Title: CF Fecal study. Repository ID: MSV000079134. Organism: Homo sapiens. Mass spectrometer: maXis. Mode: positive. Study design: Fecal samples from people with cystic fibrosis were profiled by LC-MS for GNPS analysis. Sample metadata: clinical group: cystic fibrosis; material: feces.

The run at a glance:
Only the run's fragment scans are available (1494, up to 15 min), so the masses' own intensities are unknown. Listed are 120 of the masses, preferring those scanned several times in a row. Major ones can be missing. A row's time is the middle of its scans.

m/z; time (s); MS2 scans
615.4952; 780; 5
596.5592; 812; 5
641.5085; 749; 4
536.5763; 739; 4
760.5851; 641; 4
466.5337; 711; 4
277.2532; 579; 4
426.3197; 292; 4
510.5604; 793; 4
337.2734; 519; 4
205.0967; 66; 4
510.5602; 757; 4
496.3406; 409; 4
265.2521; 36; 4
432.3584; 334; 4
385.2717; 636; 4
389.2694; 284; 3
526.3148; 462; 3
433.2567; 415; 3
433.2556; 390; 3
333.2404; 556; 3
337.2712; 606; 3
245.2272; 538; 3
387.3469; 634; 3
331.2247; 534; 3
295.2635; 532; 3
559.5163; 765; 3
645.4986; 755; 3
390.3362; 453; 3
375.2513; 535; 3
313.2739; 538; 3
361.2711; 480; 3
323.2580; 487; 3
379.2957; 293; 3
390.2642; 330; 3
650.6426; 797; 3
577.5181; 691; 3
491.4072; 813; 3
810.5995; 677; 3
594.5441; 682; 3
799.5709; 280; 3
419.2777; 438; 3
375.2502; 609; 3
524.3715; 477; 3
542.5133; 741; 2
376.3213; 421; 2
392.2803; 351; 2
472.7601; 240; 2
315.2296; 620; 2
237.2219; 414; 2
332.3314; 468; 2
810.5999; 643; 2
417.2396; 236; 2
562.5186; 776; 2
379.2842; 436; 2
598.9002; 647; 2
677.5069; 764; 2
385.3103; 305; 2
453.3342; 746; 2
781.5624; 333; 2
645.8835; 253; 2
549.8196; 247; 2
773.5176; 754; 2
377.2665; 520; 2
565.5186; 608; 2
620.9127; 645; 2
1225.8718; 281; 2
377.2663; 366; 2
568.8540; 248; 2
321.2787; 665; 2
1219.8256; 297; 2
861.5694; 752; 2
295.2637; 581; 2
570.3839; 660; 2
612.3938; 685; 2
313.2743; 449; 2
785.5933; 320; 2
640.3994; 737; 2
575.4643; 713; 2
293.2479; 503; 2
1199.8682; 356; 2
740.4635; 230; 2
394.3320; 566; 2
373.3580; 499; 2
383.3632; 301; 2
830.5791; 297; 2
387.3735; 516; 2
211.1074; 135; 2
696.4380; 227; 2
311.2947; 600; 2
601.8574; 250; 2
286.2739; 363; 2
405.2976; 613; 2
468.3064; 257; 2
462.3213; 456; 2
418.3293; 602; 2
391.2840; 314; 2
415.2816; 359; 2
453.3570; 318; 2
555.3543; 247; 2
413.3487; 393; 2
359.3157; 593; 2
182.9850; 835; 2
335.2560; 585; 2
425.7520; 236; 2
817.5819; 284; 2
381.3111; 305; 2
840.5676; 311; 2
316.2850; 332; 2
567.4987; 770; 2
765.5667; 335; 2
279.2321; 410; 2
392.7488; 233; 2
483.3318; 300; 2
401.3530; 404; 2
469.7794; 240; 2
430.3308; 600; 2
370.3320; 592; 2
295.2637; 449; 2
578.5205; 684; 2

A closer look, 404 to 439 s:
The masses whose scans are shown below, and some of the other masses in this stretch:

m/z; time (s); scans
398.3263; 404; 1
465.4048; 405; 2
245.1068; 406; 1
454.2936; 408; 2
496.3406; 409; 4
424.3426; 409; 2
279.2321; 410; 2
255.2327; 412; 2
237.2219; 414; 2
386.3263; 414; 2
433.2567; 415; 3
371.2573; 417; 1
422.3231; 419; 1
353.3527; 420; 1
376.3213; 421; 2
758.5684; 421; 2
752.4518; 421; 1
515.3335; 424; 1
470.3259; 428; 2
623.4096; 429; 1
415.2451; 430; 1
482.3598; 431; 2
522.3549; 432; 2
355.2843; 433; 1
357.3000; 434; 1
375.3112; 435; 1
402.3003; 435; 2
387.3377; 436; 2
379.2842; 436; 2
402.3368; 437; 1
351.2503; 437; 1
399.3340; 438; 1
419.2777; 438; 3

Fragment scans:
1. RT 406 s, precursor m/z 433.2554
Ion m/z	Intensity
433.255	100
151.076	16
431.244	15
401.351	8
Tentative composition C23H38NaO6+. A better scan would help confirm this.

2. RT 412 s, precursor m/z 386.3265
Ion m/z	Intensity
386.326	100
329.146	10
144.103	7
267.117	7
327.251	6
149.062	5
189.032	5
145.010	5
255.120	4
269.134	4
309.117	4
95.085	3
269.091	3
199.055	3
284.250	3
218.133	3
Tentative composition C22H44NO4+.

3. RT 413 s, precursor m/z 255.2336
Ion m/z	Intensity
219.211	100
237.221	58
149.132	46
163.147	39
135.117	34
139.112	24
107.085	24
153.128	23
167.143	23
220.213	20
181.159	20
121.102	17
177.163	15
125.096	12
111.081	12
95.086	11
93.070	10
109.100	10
Ion formula C16H31O2+; adduct and structure open.
Assigned peaks: m/z 237.221 C16H29O+ | m/z 219.211 C16H27+ | m/z 181.159 C12H21O+ | m/z 177.163 C13H21+ | m/z 167.143 C11H19O+ | m/z 153.128 C10H17O+ | m/z 139.112 C9H15O+ | m/z 135.117 C10H15+ | m/z 125.096 C8H13O+ | m/z 121.102 C9H13+ | m/z 111.081 C7H11O+ | m/z 109.100 C8H13+ | m/z 107.085 C8H11+ | m/z 95.086 C7H11+ | m/z 93.070 C7H9+

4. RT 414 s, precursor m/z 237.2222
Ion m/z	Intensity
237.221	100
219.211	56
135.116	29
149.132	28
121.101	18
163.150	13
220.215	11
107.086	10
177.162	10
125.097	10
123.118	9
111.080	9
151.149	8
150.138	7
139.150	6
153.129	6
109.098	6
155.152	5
Ion formula C16H29O+; adduct and structure open.
Assigned peaks: m/z 237.221 C16H29O+ precursor | m/z 219.211 C16H27+ | m/z 149.132 C11H17+ | m/z 135.116 C10H15+ | m/z 123.118 C9H15+ | m/z 121.101 C9H13+ | m/z 111.080 C7H11O+ | m/z 107.086 C8H11+

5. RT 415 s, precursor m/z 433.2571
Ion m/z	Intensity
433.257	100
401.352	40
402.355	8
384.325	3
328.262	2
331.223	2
Tentative composition C23H38NaO6+. A better scan would help confirm this.

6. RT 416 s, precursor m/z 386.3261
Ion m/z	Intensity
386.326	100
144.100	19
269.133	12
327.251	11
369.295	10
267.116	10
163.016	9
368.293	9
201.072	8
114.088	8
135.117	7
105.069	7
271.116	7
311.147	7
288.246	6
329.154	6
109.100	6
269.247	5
Tentative composition C22H44NO4+.

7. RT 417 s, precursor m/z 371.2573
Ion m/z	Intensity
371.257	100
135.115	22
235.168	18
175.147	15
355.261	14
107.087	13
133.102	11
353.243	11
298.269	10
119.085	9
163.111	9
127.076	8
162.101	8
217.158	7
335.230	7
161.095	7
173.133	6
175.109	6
Ion formula C24H35O3+; adduct and structure open.

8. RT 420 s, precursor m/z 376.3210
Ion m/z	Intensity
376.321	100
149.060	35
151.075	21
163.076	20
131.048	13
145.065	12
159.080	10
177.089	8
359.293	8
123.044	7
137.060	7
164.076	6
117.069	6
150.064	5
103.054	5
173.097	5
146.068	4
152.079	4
Ion formula C24H42NO2+; adduct and structure open. Likely class: Carboxylic acids and derivatives.
Assigned peaks: m/z 376.321 C24H42NO2+ precursor | m/z 359.293 C24H39O2+ | m/z 173.097 C12H13O+ | m/z 163.076 C10H11O2+ | m/z 159.080 C11H11O+ | m/z 151.075 C9H11O2+ | m/z 149.060 C9H9O2+ | m/z 145.065 C10H9O+ | m/z 137.060 C8H9O2+ | m/z 131.048 C9H7O+ | m/z 123.044 C7H7O2+ | m/z 117.069 C9H9+ | m/z 103.054 C8H7+

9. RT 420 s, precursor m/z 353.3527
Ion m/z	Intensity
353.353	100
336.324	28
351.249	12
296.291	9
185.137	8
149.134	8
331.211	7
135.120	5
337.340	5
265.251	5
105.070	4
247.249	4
Likely formula C22H44N2O ([M+H]+, ion C22H45N2O+).

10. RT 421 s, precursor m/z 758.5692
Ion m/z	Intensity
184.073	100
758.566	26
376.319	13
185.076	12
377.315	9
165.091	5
Lipid: PC 34:2 (C42H80NO8P, [M+H]+).
Assigned peaks: m/z 758.566 C42H81NO8P+ precursor | m/z 376.319 C24H42NO2+ | m/z 184.073 C5H15NO4P+ | m/z 165.091 C10H13O2+

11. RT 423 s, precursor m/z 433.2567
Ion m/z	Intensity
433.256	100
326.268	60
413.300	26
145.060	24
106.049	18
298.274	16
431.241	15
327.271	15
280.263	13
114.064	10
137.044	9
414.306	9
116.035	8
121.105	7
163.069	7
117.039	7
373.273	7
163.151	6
By mass alone: 145.060 C5H9N2O3+, 106.049 C3H8NO3+.

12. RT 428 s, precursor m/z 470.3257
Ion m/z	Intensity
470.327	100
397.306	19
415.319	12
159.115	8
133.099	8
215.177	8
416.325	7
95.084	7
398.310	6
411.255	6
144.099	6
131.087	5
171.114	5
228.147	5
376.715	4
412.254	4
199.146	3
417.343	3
Tentative composition C29H44NO4+. A better scan would help confirm this.

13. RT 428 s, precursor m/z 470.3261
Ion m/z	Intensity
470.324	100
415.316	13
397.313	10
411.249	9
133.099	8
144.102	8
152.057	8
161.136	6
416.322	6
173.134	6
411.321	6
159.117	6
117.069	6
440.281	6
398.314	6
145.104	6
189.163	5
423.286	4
Tentative composition C29H44NO4+. A better scan would help confirm this.

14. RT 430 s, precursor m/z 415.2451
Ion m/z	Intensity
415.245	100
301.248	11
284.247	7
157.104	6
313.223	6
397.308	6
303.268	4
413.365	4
Tentative composition C23H36NaO5+.
Assigned peaks: m/z 415.245 C23H36NaO5+ precursor | m/z 303.268 C21H35O+ | m/z 301.248 C19H34NaO+

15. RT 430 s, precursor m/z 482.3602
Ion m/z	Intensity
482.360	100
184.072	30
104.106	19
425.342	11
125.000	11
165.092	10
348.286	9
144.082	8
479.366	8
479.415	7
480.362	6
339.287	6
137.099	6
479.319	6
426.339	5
Likely formula C24H52NO6P ([M+H]+, ion C24H53NO6P+).
Assigned peaks: m/z 482.360 C24H53NO6P+ precursor | m/z 339.287 C21H39O3+ | m/z 184.072 C5H15NO4P+ | m/z 165.092 C10H13O2+ | m/z 144.082 C10H10N+ | m/z 125.000 C2H6O4P+ | m/z 104.106 C5H14NO+

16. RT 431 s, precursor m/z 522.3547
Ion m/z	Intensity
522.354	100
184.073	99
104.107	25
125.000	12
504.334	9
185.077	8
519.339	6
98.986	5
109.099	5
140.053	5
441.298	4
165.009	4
lysophosphatidylcholine; LPC 18:1; C26H52NO7P; [M+H]+.
Assigned peaks: m/z 522.354 C26H53NO7P+ precursor | m/z 441.298 C21H46O7P+ | m/z 184.073 C5H15NO4P+ | m/z 125.000 C2H6O4P+ | m/z 104.107 C5H14NO+

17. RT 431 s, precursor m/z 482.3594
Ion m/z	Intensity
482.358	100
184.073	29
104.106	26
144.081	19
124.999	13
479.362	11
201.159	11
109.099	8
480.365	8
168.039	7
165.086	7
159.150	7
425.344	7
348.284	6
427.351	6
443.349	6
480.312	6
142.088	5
Ion formula C24H53NO6P+; adduct and structure open. A better scan would help confirm this.

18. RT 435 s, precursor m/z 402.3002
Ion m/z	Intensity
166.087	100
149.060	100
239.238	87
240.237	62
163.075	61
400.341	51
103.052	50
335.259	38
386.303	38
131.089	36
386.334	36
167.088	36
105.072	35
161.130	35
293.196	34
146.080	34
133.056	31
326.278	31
Tentative composition C25H40NO3+.

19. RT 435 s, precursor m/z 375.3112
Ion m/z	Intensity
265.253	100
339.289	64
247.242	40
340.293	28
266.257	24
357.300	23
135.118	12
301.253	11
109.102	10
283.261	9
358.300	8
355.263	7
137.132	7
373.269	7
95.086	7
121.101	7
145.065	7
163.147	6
Likely the lipid MG 18:0;O (C21H42O5, [M+H]+).
Assigned peaks: m/z 357.300 C21H41O4+ | m/z 339.289 C21H39O3+ | m/z 283.261 C18H35O2+ | m/z 265.253 C18H33O+ | m/z 247.242 C18H31+ | m/z 137.132 C10H17+ | m/z 121.101 C9H13+ | m/z 109.102 C8H13+ | m/z 95.086 C7H11+

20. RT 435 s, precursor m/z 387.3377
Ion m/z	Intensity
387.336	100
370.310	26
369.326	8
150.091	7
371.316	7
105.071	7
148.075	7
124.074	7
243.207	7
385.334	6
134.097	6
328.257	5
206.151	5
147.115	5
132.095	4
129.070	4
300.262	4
Likely formula C25H42N2O ([M+H]+, ion C25H43N2O+).
Assigned peaks: m/z 371.316 C25H41NO+• | m/z 370.310 C25H40NO+ | m/z 369.326 C25H41N2+ | m/z 150.091 C9H12NO+ | m/z 148.075 C9H10NO+ | m/z 134.097 C9H12N+ | m/z 129.070 C10H9+

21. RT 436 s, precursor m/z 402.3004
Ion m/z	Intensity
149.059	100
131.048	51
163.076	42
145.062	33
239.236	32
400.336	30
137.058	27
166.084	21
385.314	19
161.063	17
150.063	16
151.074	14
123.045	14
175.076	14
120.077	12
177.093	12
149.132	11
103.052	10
Tentative composition C25H40NO3+.

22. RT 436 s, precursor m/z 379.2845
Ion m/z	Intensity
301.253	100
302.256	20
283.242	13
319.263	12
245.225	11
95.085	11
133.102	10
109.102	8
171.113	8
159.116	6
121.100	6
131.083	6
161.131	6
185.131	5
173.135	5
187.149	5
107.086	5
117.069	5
Likely formula C23H38O4 ([M+H]+, ion C23H39O4+).
Candidates for C23H38O4 [M+H]+, with the chance of each: Persenone A, CCCCCC=CCC=CCCCCCC=CC(=O)CC(O)COC(C)=O: 10% | not listed: 90%
Assigned peaks: m/z 319.263 C21H35O2+ | m/z 301.253 C21H33O+ | m/z 283.242 C21H31+ | m/z 245.225 C18H29+ | m/z 187.149 C14H19+ | m/z 185.131 C14H17+ | m/z 159.116 C12H15+ | m/z 133.102 C10H13+ | m/z 117.069 C9H9+ | m/z 107.086 C8H11+ | m/z 95.085 C7H11+

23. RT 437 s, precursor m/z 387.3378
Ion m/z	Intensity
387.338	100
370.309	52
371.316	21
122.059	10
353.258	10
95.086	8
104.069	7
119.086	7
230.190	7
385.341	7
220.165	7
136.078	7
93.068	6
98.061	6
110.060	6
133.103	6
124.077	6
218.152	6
A weak lead: FA 22:5 amide of 1,3-diaminopropane, C25H42N2O, [M+H]+.
Assigned peaks: m/z 387.338 C25H43N2O+ precursor | m/z 371.316 C25H41NO+• | m/z 370.309 C25H40NO+ | m/z 230.190 C16H24N+ | m/z 218.152 C14H20NO+ | m/z 122.059 C7H8NO+ | m/z 119.086 C9H11+ | m/z 110.060 C6H8NO+ | m/z 98.061 C5H8NO+ | m/z 95.086 C7H11+

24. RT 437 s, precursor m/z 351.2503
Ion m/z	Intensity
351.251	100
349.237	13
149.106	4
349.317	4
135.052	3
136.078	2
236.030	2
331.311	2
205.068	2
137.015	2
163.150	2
Tentative composition C19H36NaO4+. A better scan would help confirm this.

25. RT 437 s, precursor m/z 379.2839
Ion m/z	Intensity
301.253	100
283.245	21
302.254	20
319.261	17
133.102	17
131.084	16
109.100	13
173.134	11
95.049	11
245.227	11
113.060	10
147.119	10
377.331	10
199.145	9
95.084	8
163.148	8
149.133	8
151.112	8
Likely formula C23H38O4 ([M+H]+, ion C23H39O4+).
Assigned peaks: m/z 319.261 C21H35O2+ | m/z 301.253 C21H33O+ | m/z 245.227 C18H29+ | m/z 163.148 C12H19+ | m/z 151.112 C10H15O+ | m/z 149.133 C11H17+ | m/z 113.060 C6H9O2+ | m/z 109.100 C8H13+ | m/z 95.049 C6H7O+

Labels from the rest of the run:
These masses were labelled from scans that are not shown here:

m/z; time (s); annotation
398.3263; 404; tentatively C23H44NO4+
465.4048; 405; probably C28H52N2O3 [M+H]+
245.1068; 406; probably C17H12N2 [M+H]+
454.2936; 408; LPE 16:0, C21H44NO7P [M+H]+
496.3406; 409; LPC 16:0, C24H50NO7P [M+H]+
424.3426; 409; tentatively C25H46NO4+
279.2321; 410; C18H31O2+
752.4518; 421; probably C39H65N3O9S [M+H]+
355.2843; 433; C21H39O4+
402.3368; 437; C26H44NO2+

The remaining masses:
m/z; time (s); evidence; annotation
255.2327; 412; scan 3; C16H31O2+
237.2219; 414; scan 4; C16H29O+
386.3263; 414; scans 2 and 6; tentatively C22H44NO4+
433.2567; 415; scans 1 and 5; tentatively C23H38NaO6+
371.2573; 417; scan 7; probably C24H35O3+
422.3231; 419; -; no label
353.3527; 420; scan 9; probably C22H44N2O [M+H]+
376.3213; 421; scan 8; C24H42NO2+
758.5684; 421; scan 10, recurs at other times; PC 34:2, C42H80NO8P [M+H]+ (perhaps background, or a peak's tail)
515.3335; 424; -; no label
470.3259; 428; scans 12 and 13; tentatively C29H44NO4+
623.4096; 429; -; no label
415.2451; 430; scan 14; tentatively C23H36NaO5+
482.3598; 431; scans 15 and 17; probably C24H52NO6P [M+H]+
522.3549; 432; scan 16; LPC 18:1, C26H52NO7P [M+H]+
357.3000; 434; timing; probably [M+H-H2O]+ of the molecule that gives 375.3112 (likely MG 18:0;O)
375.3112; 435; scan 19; likely MG 18:0;O, C21H42O5 [M+H]+
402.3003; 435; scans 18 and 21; tentatively C25H40NO3+
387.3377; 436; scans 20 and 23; tentatively FA 22:5 amide of 1,3-diaminopropane, C25H42N2O [M+H]+
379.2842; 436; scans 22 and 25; probably C23H38O4 [M+H]+
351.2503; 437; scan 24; tentatively C19H36NaO4+
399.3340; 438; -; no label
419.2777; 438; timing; probably [M+2Na-H]+ of the molecule that gives 375.3112 (likely MG 18:0;O)

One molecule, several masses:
- At 435 s, 3 masses probably come from one molecule, likely MG 18:0;O (C21H42O5): 375.3112 [M+H]+, 357.3000 [M+H-H2O]+ and 419.2777 [M+2Na-H]+.